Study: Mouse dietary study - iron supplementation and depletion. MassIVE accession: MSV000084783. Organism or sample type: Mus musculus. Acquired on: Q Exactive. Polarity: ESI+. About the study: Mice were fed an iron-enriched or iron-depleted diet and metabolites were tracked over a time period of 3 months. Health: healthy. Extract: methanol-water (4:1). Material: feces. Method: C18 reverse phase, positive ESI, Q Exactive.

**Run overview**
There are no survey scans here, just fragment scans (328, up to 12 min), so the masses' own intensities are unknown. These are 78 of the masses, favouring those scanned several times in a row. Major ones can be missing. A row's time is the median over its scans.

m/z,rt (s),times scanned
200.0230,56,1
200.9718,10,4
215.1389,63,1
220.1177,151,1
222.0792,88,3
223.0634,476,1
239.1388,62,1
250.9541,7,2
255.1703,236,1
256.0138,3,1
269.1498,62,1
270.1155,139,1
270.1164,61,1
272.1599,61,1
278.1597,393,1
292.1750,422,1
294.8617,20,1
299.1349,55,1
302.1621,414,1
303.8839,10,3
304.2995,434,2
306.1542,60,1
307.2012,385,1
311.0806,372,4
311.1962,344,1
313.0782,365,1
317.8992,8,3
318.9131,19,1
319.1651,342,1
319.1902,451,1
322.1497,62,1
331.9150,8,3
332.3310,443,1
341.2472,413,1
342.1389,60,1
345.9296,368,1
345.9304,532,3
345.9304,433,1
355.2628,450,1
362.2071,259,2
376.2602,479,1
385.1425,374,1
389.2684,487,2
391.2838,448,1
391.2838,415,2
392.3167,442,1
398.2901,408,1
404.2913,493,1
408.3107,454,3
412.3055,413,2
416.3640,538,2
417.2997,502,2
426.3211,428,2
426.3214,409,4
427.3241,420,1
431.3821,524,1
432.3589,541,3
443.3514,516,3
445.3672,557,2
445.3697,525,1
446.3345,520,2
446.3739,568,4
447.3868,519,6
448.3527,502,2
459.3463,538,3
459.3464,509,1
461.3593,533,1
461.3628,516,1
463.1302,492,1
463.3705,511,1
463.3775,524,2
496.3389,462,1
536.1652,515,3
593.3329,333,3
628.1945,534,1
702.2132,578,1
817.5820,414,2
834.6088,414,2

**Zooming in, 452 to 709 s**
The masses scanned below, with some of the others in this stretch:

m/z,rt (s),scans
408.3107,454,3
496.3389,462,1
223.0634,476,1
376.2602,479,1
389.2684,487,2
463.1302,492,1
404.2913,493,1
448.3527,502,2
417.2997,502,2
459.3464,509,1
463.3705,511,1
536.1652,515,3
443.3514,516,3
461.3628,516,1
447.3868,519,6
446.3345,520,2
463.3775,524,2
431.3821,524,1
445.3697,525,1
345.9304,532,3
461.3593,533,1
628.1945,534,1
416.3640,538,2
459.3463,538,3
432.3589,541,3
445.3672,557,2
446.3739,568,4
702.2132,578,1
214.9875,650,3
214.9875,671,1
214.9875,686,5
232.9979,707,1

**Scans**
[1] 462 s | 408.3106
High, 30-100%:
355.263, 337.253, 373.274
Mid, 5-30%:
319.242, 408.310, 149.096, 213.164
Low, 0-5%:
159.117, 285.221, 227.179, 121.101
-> C24H42NO4+; most likely C24H38O4 as [M+NH4]+. No structure assigned. Likely class: Steroids and steroid derivatives.
Peaks: m/z 149.096 C10H13O+; m/z 213.164 C16H21+; m/z 319.242 C24H31+; m/z 337.253 C24H33O+; m/z 355.263 C24H35O2+; m/z 373.274 C24H37O3+; m/z 408.310 precursor
Candidates for C24H38O4 [M+NH4]+, with the chance of each: 12alpha-hydroxy-3-oxo-5beta-cholan-24-oate, CC(CCC(=O)O)C1CCC2C3CCC4CC(=O)CCC4(C)C3CC(O)C12C: 0.28; 7alpha-hydroxy-3-oxo-5beta-cholan-24-oate, CC(CCC(=O)O)C1CCC2C3C(O)CC4CC(=O)CCC4(C)C3CCC12C: 0.21; CC(CCC(=O)O)C1CCC2C3CC(=O)C4CC(O)CCC4(C)C3CCC12C: 0.03; none of these: 0.48

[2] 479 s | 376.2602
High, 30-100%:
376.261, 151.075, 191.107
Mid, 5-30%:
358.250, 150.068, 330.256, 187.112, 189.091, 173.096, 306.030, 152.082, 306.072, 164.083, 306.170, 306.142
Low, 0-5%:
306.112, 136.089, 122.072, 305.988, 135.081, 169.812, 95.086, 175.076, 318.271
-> Tentative composition C21H34N3O3+.
Peaks: m/z 150.068 C9H10O2+•; m/z 151.075 C9H11O2+; m/z 152.082 C7H10N3O+; m/z 164.083 C8H10N3O+; m/z 173.096 C12H13O+; m/z 187.112 C13H15O+; m/z 189.091 C12H13O2+; m/z 191.107 C12H15O2+; m/z 330.256 C20H32N3O+; m/z 358.250 C21H32N3O2+; m/z 376.261 precursor

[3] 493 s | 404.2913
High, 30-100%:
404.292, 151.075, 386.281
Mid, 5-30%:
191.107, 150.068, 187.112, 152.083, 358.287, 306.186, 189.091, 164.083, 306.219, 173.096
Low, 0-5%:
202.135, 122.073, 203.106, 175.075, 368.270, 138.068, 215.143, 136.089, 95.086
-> Neutral losses: H2O to 386.281, CH2O2 to 358.287. Tentative formulas, best first: C23H38N3O3+ 0.84. If right, neutral C23H37N3O3, [M+H]+. If C23H38N3O3+: peaks explained: 386.281 C23H36N3O2+, 368.270 C23H34N3O+, 358.287 C22H36N3O+, 306.219 C17H28N3O2+, 202.135 C12H16N3+, 191.107 C12H15O2+, 189.091 C12H13O2+, 187.112 C13H15O+, 175.075 C11H11O2+, 173.096 C12H13O+, 151.075 C9H11O2+.

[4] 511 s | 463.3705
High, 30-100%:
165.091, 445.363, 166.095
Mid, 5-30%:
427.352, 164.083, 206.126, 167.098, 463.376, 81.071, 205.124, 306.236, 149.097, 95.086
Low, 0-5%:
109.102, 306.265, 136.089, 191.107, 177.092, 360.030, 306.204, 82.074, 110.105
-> Tentative composition C29H49O4+. The selected precursor is its M+2 isotope peak.

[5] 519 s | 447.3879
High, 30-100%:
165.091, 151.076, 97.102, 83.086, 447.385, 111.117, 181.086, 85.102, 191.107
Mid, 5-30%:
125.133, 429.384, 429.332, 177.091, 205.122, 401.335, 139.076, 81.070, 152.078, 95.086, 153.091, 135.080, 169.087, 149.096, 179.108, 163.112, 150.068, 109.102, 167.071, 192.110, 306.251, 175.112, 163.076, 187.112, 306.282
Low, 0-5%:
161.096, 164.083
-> Not annotated.

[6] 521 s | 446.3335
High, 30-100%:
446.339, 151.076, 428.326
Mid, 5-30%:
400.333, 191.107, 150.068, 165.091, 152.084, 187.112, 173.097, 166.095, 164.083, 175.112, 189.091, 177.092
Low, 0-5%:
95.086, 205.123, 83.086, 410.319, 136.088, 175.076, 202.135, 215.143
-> Tentative composition C28H45O4+. The selected precursor is its M+1 isotope peak.

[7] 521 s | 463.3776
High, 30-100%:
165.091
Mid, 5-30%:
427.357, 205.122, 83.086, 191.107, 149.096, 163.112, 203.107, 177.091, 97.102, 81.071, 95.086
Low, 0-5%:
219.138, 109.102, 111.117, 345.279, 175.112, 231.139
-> Tentatively Cc1c(C)c2c(c(C)c1O)CCC(C)(CCCC(C)CCCC(C)(O)CCCC(C)(C)O)O2 or a related isomer (C29H50O4, [M+H]+).
Peaks: m/z 81.071 C6H9+; m/z 83.086 C6H11+; m/z 95.086 C7H11+; m/z 97.102 C7H13+; m/z 109.102 C8H13+; m/z 111.117 C8H15+; m/z 149.096 C10H13O+; m/z 163.112 C11H15O+; m/z 165.091 C10H13O2+; m/z 177.091 C11H13O2+; m/z 191.107 C12H15O2+; m/z 203.107 C13H15O2+; m/z 205.122 C13H17O2+; m/z 219.138 C14H19O2+; m/z 427.357 C29H47O2+
Candidates for C29H50O4 [M+H]+, with the chance of each: Cc1c(C)c2c(c(C)c1O)CCC(C)(CCCC(C)CCCC(C)(O)CCCC(C)(C)O)O2: 0.15; Cc1c(C)c2c(c(C)c1O)CCC(C)(CCCC(C)CC(O)CC(C)CCCC(C)(C)O)O2: 0.05; none of these: 0.80

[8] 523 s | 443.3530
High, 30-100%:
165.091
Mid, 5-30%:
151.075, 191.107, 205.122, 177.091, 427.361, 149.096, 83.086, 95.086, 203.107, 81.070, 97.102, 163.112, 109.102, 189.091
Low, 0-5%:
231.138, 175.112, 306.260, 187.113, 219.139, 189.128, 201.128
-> Tentative composition C29H47O3+.
Peaks: m/z 81.070 C6H9+; m/z 83.086 C6H11+; m/z 95.086 C7H11+; m/z 97.102 C7H13+; m/z 109.102 C8H13+; m/z 149.096 C10H13O+; m/z 151.075 C9H11O2+; m/z 163.112 C11H15O+; m/z 165.091 C10H13O2+; m/z 175.112 C12H15O+; m/z 177.091 C11H13O2+; m/z 187.113 C13H15O+; m/z 189.091 C12H13O2+; m/z 191.107 C12H15O2+; m/z 203.107 C13H15O2+; m/z 205.122 C13H17O2+; m/z 231.138 C15H19O2+

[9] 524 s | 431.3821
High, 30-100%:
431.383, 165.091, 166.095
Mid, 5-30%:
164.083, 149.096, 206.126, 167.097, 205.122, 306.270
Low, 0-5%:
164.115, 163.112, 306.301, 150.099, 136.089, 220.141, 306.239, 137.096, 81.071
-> Tentative formulas, best first: C24H51N2O4+ 0.17.

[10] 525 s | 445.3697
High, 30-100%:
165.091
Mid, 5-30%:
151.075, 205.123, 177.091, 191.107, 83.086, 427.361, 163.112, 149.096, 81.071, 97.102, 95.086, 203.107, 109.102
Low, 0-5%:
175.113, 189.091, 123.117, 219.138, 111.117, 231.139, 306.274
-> Tentative composition C29H49O3+. This scan alone may not settle the call.
Peaks: m/z 81.071 C6H9+; m/z 83.086 C6H11+; m/z 95.086 C7H11+; m/z 97.102 C7H13+; m/z 109.102 C8H13+; m/z 123.117 C9H15+; m/z 149.096 C10H13O+; m/z 151.075 C9H11O2+; m/z 163.112 C11H15O+; m/z 165.091 C10H13O2+; m/z 175.113 C12H15O+; m/z 177.091 C11H13O2+; m/z 189.091 C12H13O2+; m/z 191.107 C12H15O2+; m/z 203.107 C13H15O2+; m/z 205.123 C13H17O2+; m/z 219.138 C14H19O2+
Candidates for C29H48O3 [M+H]+, with the chance of each: Cc1c(C)c2c(c(C)c1O)CC(=O)C(C)(CCCC(C)CCCC(C)CCCC(C)C)O2: 0.06; Cc1c(C)c2c(c(C)c1O)CCC(C)(CCCC(C)CCCC(C)CCCC1(C)CO1)O2 (in silico): 0.04; none of these: 0.90

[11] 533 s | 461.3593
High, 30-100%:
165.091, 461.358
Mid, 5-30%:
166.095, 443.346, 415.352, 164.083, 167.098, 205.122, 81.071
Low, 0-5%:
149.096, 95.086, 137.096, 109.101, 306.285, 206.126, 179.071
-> Tentative composition C29H49O4+. Likely class: Prenol lipids.
Peaks: m/z 81.071 C6H9+; m/z 95.086 C7H11+; m/z 109.101 C8H13+; m/z 137.096 C9H13O+; m/z 149.096 C10H13O+; m/z 164.083 C10H12O2+•; m/z 165.091 C10H13O2+; m/z 205.122 C13H17O2+

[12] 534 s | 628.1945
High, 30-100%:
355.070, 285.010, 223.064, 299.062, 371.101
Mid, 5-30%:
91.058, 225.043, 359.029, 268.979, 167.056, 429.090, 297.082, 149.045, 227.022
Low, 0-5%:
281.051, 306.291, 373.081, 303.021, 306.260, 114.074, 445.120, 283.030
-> Likely siloxane background ion.

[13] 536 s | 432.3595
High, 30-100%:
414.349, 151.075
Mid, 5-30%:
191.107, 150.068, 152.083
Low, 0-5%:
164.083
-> Neutral losses: H2O to 414.349. Tentative formulas, best first: C26H46N3O2+ 0.75. If right, neutral C26H45N3O2, [M+H]+. If C26H46N3O2+: peaks explained: 414.349 C26H44N3O+, 191.107 C12H15O2+, 164.083 C8H10N3O+, 151.075 C9H11O2+.

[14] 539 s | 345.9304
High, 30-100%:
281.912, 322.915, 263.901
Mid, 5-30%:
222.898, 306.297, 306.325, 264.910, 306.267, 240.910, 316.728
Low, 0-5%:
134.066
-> Likely inorganic or metal-containing ion.

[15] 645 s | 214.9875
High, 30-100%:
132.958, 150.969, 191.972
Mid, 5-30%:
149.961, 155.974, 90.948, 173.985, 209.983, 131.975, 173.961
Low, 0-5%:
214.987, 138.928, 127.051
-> Likely inorganic or metal-containing ion.

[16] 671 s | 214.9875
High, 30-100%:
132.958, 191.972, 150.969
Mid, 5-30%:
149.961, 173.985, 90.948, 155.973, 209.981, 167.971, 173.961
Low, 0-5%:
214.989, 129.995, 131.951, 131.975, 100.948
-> Likely inorganic or metal-containing ion.

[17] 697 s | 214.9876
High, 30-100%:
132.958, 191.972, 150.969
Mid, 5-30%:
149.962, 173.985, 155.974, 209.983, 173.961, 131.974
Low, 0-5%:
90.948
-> Likely inorganic or metal-containing ion.

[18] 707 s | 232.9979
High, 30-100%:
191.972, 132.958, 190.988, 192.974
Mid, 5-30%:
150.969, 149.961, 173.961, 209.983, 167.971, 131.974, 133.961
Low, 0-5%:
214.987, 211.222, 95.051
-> Likely inorganic or metal-containing ion.

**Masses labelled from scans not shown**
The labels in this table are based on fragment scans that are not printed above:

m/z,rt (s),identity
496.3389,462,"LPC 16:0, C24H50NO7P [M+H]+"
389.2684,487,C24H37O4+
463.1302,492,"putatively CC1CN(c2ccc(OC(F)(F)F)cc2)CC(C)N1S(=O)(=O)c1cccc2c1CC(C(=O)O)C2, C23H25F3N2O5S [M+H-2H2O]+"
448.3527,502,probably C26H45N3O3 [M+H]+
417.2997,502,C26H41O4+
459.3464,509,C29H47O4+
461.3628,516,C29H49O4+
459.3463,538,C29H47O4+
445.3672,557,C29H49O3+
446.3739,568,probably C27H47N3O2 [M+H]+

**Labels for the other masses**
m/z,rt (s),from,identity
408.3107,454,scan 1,probably C24H38O4 [M+NH4]+
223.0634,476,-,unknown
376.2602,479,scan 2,tentatively C21H34N3O3+
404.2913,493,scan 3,unknown
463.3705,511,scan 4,perhaps an isotope peak of C29H49O4+
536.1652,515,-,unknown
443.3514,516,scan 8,tentatively C29H47O3+
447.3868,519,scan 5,unknown
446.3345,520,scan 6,perhaps an isotope peak of C28H45O4+
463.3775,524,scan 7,"tentatively Cc1c(C)c2c(c(C)c1O)CCC(C)(CCCC(C)CCCC(C)(O)CCCC(C)(C)O)O2 or an isomer, C29H50O4 [M+H]+"
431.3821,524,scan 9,unknown
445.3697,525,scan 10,tentatively C29H49O3+
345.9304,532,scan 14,probably an inorganic or metal-containing ion
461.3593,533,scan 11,tentatively C29H49O4+
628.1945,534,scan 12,probably a siloxane background ion
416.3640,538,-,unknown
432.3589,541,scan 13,unknown
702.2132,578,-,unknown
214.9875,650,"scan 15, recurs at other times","probably an inorganic or metal-containing ion (perhaps background, or a peak's tail)"
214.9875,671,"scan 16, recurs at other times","probably an inorganic or metal-containing ion (perhaps background, or a peak's tail)"
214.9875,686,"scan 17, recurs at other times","probably an inorganic or metal-containing ion (perhaps background, or a peak's tail)"
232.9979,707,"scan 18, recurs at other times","probably an inorganic or metal-containing ion (perhaps background, or a peak's tail)"